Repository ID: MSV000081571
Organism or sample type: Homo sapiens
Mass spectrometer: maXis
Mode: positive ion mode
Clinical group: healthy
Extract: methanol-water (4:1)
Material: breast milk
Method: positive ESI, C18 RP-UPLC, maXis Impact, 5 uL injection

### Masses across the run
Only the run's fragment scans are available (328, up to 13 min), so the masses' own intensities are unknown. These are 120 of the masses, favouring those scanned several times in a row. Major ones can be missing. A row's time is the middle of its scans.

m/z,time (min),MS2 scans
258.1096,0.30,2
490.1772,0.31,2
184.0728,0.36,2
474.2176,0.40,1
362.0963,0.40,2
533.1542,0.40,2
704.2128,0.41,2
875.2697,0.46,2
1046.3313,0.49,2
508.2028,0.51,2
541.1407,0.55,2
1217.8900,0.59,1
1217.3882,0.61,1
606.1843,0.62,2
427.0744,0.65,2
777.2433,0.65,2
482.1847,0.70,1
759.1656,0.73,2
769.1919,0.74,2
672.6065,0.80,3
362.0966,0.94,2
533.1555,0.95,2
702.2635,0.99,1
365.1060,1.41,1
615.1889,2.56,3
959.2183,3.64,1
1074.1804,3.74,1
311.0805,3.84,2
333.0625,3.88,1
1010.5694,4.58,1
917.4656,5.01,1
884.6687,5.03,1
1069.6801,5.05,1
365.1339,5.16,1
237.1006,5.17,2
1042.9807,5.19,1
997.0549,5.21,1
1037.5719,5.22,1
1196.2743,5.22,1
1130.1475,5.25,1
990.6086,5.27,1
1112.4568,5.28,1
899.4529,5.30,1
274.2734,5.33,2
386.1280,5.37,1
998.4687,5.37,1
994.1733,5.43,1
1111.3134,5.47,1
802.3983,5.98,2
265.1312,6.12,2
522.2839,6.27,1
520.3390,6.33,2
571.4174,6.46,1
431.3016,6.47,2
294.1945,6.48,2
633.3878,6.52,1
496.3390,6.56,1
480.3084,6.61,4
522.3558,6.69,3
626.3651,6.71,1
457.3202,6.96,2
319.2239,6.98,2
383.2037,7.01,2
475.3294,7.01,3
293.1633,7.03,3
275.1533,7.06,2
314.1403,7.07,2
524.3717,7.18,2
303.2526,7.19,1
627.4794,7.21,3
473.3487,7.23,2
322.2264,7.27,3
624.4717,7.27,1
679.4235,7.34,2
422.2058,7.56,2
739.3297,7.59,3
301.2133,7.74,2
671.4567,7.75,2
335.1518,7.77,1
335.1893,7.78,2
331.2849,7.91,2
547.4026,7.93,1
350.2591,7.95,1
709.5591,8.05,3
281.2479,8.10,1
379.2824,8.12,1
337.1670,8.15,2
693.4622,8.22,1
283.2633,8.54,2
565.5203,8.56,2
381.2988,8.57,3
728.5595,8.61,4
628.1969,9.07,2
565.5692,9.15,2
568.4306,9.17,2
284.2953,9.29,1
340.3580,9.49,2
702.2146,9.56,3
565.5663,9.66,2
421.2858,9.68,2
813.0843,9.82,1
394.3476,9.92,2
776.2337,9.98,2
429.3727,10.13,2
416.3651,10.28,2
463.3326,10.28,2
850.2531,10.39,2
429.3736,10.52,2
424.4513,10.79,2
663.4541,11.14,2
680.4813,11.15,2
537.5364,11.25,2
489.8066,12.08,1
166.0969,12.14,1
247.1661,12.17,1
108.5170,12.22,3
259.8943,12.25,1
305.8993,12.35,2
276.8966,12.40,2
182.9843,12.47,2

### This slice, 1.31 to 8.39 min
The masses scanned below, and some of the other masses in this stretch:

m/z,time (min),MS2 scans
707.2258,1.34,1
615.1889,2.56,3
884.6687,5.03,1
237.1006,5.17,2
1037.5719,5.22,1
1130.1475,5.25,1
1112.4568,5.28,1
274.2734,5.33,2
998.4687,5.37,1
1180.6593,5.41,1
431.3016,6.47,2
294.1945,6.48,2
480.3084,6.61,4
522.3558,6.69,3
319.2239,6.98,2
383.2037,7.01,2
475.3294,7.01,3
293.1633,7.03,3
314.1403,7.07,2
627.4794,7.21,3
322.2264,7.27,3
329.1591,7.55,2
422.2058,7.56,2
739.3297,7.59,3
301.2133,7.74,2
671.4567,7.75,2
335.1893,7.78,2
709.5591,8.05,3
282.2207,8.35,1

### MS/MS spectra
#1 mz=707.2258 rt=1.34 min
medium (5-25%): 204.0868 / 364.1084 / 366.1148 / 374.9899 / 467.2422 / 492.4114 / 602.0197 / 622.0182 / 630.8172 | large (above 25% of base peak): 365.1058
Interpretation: Best ion formula, uncertain: C24H44NaO22+. This scan alone may not settle the call.
Peaks: 366.1148: C14H22O11+•

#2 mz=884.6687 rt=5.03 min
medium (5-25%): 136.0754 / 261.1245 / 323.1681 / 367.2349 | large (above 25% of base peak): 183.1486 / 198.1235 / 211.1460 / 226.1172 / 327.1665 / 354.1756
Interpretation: By mass alone: 136.0754 C8H10NO+. Commonly read as 136.0754 (tyrosine immonium), though other structures fit.

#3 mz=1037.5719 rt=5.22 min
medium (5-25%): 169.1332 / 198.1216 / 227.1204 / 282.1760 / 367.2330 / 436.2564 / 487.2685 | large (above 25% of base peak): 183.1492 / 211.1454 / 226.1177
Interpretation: By mass alone: 169.1332 C9H17N2O+.

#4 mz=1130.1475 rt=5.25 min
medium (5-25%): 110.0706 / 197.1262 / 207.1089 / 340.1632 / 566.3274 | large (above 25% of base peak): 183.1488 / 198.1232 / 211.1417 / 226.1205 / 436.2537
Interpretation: By mass alone: 110.0706 C5H8N3+. Commonly read as 110.0706 (histidine immonium), though other structures fit.

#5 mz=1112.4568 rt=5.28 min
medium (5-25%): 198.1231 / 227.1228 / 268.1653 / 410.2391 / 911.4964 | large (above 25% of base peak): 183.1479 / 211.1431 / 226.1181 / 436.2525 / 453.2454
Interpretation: No confident match or formula.

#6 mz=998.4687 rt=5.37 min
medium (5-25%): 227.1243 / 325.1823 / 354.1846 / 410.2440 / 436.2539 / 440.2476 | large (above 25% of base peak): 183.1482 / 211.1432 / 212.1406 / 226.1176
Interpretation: Unassigned.

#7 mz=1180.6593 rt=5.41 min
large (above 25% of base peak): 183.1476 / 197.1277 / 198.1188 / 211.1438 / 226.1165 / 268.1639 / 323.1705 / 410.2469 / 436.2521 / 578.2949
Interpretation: No confident match or formula.

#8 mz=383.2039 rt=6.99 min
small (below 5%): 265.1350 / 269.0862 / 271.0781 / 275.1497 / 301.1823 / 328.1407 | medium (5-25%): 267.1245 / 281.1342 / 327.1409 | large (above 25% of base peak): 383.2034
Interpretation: Tentatively Tributyl citrate, CCCCOC(=O)CC(O)(CC(=O)OCCCC)C(=O)OCCCC (C18H32O7, [M+Na]+).

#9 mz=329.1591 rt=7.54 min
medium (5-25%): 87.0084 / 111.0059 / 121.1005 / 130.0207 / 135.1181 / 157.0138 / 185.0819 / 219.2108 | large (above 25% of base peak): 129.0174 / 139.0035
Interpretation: C16H25O7+; most likely C16H24O7 as [M+H]+. No structure assigned.

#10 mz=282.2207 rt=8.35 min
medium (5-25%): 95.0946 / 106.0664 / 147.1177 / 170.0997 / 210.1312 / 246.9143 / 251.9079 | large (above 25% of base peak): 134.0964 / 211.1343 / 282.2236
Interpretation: Ranked ion formulas (unconfirmed): C20H28N+, score 0.34. By mass alone: 134.0964 C9H12N+.

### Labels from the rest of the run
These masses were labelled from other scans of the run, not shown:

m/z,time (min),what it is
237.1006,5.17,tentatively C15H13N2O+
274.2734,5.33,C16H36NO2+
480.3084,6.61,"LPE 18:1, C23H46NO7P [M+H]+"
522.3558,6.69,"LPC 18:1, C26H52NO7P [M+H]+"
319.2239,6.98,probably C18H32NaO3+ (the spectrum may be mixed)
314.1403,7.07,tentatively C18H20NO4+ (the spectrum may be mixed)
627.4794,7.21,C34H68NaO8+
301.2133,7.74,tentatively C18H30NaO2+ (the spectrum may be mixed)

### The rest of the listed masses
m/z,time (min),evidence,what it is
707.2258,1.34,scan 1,tentatively C24H44NaO22+
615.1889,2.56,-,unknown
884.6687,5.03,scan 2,unknown
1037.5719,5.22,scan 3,unknown
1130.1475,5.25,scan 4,unknown
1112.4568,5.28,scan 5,unknown
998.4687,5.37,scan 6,unknown
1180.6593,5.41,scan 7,unknown
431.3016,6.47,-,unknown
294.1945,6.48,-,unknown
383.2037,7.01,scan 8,"tentatively Tributyl citrate, C18H32O7 [M+Na]+, usually a lab contaminant"
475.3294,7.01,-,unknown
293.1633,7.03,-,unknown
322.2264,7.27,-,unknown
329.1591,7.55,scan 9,probably C16H24O7 [M+H]+
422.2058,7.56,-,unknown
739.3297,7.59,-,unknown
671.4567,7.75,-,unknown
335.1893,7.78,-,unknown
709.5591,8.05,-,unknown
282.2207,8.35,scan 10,unknown